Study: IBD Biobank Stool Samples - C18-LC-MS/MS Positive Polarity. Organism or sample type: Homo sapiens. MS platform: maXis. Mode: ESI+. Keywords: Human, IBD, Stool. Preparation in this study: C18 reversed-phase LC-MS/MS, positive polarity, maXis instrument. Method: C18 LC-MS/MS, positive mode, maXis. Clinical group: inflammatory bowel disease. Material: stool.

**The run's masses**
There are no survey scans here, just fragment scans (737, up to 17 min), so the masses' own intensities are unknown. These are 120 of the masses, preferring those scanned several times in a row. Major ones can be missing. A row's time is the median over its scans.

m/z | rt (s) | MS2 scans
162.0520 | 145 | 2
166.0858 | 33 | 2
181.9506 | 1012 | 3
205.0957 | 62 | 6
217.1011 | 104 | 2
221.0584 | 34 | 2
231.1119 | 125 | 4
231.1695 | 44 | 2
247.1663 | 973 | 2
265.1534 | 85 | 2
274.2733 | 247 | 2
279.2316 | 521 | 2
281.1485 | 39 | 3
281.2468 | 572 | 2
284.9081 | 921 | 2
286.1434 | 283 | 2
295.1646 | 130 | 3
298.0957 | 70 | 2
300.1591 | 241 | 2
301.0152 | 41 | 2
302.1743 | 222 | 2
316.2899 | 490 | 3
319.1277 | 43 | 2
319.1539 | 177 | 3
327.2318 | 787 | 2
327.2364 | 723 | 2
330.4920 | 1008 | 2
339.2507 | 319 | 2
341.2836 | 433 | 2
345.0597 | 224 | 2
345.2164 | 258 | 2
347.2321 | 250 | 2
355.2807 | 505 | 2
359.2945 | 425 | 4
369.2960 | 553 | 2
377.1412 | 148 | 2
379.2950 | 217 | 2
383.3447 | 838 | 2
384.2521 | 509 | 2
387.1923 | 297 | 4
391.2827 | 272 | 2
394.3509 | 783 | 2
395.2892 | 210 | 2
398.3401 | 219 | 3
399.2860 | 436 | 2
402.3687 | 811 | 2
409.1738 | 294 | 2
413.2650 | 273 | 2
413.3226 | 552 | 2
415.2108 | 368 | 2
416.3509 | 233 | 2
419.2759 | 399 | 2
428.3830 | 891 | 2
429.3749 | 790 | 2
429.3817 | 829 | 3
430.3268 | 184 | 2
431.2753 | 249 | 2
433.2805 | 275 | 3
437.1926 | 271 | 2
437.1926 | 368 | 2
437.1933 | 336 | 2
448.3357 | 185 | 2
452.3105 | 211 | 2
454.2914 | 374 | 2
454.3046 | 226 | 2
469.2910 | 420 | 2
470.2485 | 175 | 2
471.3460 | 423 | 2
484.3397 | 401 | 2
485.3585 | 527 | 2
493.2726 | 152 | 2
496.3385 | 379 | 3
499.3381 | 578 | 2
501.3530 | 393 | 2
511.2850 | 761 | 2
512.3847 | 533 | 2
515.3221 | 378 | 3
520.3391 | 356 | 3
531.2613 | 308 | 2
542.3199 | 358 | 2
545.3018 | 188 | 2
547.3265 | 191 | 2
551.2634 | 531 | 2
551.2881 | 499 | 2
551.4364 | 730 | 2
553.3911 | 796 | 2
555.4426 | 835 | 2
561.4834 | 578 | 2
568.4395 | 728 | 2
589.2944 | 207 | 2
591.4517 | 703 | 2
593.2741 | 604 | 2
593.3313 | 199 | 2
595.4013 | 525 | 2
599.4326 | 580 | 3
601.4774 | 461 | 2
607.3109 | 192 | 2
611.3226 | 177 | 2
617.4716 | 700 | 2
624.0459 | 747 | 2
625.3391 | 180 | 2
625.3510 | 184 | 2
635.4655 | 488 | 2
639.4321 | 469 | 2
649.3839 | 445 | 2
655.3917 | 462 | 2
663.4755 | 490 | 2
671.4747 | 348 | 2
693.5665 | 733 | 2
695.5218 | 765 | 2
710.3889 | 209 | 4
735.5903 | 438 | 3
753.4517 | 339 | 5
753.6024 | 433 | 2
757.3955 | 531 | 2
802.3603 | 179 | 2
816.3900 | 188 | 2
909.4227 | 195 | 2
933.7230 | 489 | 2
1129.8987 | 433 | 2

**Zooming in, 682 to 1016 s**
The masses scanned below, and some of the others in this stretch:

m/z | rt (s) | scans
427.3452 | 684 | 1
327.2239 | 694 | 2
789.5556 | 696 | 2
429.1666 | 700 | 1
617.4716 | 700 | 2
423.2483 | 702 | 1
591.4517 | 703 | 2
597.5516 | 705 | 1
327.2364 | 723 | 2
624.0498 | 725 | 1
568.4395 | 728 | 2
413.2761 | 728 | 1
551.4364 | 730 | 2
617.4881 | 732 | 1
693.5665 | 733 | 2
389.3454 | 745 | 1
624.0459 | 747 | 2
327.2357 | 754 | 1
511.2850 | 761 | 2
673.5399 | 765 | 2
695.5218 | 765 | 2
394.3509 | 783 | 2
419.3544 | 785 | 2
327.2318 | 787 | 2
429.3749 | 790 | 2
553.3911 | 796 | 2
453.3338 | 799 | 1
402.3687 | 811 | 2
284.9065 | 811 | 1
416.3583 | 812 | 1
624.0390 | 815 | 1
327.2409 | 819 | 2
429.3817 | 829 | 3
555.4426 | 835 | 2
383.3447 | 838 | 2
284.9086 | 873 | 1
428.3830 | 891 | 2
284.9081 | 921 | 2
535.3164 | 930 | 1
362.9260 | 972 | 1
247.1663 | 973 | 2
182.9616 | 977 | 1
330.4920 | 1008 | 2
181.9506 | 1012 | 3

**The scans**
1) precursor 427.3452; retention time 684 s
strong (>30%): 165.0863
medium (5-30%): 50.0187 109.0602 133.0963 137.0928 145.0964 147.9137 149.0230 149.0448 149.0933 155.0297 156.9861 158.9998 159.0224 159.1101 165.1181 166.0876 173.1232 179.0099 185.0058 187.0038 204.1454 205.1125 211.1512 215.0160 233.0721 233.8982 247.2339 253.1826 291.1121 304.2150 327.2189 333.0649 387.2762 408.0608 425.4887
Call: By mass alone: 145.0964 C6H13N2O2+, 133.0963 C5H13N2O2+. Formula: undetermined. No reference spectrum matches.

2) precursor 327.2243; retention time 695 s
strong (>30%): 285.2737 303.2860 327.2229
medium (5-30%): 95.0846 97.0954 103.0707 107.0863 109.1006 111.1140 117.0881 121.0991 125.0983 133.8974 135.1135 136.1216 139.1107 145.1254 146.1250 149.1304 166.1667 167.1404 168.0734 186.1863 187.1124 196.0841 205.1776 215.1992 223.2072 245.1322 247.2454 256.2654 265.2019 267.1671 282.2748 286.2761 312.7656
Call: By mass alone: 109.1006 C8H13+, 107.0863 C8H11+. Formula: undetermined. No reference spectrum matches.

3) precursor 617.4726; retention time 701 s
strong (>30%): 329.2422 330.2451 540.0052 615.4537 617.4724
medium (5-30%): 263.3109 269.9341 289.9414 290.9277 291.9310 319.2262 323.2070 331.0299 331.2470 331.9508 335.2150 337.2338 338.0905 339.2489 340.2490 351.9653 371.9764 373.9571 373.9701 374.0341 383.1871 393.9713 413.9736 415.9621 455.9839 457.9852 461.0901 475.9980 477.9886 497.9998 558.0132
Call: Ion formula probably C36H66NaO6+. A better scan would help confirm this. Some main peaks are unassigned, so the spectrum may be mixed.

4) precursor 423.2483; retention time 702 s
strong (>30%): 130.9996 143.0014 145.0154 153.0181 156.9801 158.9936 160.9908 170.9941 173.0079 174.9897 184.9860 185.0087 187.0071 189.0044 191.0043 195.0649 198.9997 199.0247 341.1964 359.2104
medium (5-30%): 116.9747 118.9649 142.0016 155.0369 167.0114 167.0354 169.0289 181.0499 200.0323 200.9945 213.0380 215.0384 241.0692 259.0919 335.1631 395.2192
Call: Losses from the precursor: C2H4 to 395.2192. Formula: undetermined. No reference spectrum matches.

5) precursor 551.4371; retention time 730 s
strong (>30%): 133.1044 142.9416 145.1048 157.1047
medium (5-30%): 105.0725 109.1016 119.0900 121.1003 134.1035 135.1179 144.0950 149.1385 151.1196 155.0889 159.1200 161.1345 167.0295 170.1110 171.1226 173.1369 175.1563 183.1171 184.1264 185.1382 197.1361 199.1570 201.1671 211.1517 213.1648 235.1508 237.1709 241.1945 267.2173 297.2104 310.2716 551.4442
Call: By mass alone: 149.1385 C5H17N4O+, 109.1016 C8H13+. Formula: undetermined. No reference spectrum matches.

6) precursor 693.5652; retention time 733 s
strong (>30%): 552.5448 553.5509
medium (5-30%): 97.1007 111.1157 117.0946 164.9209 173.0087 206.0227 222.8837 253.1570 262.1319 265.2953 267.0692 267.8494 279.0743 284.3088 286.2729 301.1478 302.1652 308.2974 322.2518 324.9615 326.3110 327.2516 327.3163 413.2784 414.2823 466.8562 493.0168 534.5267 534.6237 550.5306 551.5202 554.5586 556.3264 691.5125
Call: Losses from the precursor: C2H8NO4P to 552.5448. By mass alone: 111.1157 C8H15+, 97.1007 C7H13+. Formula: undetermined. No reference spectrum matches.

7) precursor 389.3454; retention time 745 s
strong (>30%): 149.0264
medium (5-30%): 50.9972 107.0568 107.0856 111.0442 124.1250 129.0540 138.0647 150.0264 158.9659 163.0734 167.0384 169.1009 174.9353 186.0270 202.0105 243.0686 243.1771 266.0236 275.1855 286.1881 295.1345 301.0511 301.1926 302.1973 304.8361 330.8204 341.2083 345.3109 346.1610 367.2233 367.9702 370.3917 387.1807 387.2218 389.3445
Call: By mass alone: 169.1009 C13H13+, 107.0856 C8H11+. Formula: undetermined. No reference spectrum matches.

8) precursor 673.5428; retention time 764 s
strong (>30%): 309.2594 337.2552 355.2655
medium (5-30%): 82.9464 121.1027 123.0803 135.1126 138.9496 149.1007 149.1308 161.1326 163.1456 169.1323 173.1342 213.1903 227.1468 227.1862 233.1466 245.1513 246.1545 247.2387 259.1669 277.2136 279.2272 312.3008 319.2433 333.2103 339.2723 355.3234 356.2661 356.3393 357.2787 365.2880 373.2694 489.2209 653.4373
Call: Ion formula probably C42H73O6+. A better scan would help confirm this.

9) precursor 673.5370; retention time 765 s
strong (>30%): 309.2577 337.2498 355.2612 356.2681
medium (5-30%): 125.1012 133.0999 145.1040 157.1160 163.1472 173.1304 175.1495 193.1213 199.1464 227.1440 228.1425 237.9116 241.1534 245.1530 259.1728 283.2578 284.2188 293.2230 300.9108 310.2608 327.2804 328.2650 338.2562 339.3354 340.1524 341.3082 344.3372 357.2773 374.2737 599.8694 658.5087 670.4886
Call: Tentatively CCCCCCCCC=CCCCCCCCC(=O)OC1CCC2(C)C(C1)CC(O)C1C2CC(O)C2(C)C(C(C)CCC(=O)O)CCC12 or a related isomer (C42H72O6, [M+H]+).
Annotated peaks: m/z 133.0999 C10H13+ | m/z 163.1472 C12H19+ | m/z 193.1213 C12H17O2+ | m/z 199.1464 C15H19+ | m/z 227.1440 C16H19O+ | m/z 245.1530 C16H21O2+ | m/z 309.2577 C23H33+ | m/z 337.2498 C24H33O+ | m/z 355.2612 C24H35O2+ | m/z 356.2681 C24H36O2+• | m/z 357.2773 C24H37O2+

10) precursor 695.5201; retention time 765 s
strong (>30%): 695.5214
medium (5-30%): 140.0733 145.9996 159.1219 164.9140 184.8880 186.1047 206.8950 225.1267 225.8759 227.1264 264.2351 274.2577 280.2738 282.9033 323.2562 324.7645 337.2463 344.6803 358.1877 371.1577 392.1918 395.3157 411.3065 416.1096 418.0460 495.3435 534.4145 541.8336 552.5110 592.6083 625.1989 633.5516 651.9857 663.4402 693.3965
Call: Comes out with scan 9, and together they fit one molecule, C42H72O6, as [M+H]+ there and [M+Na]+ here. So this ion is probably C42H72NaO6+.

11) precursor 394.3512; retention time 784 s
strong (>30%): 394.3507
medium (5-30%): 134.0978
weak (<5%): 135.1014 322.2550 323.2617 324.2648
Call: Ion formula probably C21H48NO5+. This spectrum alone may not be enough to confirm it.

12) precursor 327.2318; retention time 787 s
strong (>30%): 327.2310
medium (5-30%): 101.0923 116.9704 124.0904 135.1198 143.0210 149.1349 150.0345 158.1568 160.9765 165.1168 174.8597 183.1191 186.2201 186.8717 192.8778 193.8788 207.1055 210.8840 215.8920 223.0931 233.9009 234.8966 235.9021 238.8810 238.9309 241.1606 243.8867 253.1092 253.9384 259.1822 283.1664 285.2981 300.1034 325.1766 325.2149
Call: Ion formula probably C22H31O2+.

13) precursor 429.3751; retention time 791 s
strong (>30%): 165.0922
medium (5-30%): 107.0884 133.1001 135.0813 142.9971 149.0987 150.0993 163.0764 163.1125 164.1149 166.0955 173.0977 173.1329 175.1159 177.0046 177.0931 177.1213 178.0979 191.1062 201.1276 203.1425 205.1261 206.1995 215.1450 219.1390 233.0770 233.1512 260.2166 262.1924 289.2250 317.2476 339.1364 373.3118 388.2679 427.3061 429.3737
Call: By mass alone: 173.1329 C13H17+, 163.1125 C11H15O+, 142.9971 C5H3O5+, 135.0813 C9H11O+. Formula: undetermined. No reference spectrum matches.

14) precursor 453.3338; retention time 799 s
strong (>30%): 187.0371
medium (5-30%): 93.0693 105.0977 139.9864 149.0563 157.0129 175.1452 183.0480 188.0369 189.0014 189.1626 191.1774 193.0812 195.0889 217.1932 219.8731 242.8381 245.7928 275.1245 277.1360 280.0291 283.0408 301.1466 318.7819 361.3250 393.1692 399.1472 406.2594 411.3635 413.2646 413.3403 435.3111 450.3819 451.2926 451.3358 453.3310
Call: Ion formula probably C30H45O3+.

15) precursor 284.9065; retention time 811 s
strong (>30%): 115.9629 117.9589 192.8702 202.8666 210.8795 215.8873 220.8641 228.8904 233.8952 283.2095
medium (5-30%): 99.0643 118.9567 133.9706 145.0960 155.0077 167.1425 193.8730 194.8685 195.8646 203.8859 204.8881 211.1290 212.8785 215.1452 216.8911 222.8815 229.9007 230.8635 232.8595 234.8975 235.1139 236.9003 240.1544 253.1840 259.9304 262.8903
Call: Likely inorganic or metal-containing ion. A better scan would help confirm this.

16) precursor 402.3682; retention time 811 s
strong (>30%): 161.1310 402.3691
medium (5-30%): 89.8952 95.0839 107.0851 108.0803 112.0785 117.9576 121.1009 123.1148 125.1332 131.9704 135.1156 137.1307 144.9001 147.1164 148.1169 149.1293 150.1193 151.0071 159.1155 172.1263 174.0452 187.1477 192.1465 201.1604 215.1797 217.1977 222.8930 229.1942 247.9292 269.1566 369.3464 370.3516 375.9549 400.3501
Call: By mass alone: 147.1164 C11H15+, 125.1332 C9H17+, 121.1009 C9H13+, 108.0803 C7H10N+, 107.0851 C8H11+. Formula candidates: C22H48N3O3+, score 0.20. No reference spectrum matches.

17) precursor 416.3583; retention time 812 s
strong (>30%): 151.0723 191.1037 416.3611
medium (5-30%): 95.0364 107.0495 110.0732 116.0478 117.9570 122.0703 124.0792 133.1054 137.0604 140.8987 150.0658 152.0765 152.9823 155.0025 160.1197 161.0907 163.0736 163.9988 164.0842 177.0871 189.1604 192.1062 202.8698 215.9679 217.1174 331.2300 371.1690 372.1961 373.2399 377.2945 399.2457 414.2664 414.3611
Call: By mass alone: 161.0907 C6H13N2O3+, 107.0495 C7H7O+. Formula: undetermined. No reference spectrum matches.

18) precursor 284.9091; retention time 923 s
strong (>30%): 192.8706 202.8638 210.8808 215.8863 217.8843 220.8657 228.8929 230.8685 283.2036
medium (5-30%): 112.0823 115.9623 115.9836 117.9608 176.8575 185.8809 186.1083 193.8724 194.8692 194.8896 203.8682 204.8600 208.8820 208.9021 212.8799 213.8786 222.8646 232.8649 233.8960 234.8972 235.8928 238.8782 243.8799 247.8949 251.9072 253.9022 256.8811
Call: Likely inorganic or metal-containing ion.

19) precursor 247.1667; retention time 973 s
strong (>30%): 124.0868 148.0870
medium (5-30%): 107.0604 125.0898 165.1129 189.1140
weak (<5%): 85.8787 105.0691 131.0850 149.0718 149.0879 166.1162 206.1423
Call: Ion formula probably C12H19N6+.
Annotated peaks: m/z 107.0604 C6H7N2+ (C6H12N4 lost) | m/z 124.0868 C6H10N3+ (C6H9N3 lost) | m/z 148.0870 C8H10N3+ (C4H9N3 lost) | m/z 165.1129 C8H13N4+ (C4H6N2 lost) | m/z 189.1140 C10H13N4+ (C2H6N2 lost)

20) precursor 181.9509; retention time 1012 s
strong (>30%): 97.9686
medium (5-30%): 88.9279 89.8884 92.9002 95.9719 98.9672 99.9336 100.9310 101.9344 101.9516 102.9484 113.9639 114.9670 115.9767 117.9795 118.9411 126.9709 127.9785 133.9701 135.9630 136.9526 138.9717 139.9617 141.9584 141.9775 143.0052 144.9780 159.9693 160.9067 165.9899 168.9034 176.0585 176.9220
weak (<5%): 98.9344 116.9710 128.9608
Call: Likely inorganic or metal-containing ion.

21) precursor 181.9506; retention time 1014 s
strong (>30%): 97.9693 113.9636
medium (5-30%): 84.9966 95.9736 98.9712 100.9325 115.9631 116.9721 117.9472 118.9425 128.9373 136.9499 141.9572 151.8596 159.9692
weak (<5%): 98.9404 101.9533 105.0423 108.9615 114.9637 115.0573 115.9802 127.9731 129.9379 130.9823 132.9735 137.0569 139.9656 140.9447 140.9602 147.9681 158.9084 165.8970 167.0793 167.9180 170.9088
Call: Likely inorganic or metal-containing ion.

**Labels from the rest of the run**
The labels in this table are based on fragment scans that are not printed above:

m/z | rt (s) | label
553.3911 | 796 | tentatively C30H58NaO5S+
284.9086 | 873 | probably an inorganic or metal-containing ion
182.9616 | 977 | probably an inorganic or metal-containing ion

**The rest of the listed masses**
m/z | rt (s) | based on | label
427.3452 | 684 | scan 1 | unlabelled
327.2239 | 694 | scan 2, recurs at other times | unlabelled (perhaps background, or a peak's tail)
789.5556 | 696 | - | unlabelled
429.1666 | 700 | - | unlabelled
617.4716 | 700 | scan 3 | tentatively C36H66NaO6+ (the spectrum may be mixed)
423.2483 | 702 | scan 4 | unlabelled
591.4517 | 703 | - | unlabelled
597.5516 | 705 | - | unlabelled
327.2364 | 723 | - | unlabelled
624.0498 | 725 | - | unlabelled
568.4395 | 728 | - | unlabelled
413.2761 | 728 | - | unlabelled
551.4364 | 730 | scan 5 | unlabelled
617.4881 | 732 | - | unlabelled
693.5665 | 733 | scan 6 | unlabelled
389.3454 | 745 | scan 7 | unlabelled
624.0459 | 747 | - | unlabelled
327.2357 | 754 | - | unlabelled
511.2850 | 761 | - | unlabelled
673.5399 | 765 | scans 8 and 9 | tentatively CCCCCCCCC=CCCCCCCCC(=O)OC1CCC2(C)C(C1)CC(O)C1C2CC(O)C2(C)C(C(C)CCC(=O)O)CCC12 or an isomer, C42H72O6 [M+H]+
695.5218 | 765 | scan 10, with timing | probably [M+Na]+ of the molecule that gives 673.5399 (C42H72O6)
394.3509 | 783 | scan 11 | tentatively C21H48NO5+
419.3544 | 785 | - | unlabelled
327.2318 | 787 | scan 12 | tentatively C22H31O2+
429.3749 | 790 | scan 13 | unlabelled
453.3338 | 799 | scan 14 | tentatively C30H45O3+
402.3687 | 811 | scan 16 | unlabelled
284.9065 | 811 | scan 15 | probably an inorganic or metal-containing ion
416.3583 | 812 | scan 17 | unlabelled
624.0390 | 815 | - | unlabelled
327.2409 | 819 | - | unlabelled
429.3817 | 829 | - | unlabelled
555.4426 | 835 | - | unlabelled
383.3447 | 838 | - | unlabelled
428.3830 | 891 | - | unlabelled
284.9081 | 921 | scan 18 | probably an inorganic or metal-containing ion
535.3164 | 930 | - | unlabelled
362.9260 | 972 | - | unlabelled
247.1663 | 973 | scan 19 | tentatively C12H19N6+
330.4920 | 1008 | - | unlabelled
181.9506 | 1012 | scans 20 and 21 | probably an inorganic or metal-containing ion

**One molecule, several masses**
- At 765 s, 2 masses probably come from one molecule, tentatively CCCCCCCCC=CCCCCCCCC(=O)OC1CCC2(C)C(C1)CC(O)C1C2CC(O)C2(C)C(C(C)CCC(=O)O)CCC12 or an isomer (C42H72O6): 673.5399 [M+H]+ and 695.5218 [M+Na]+.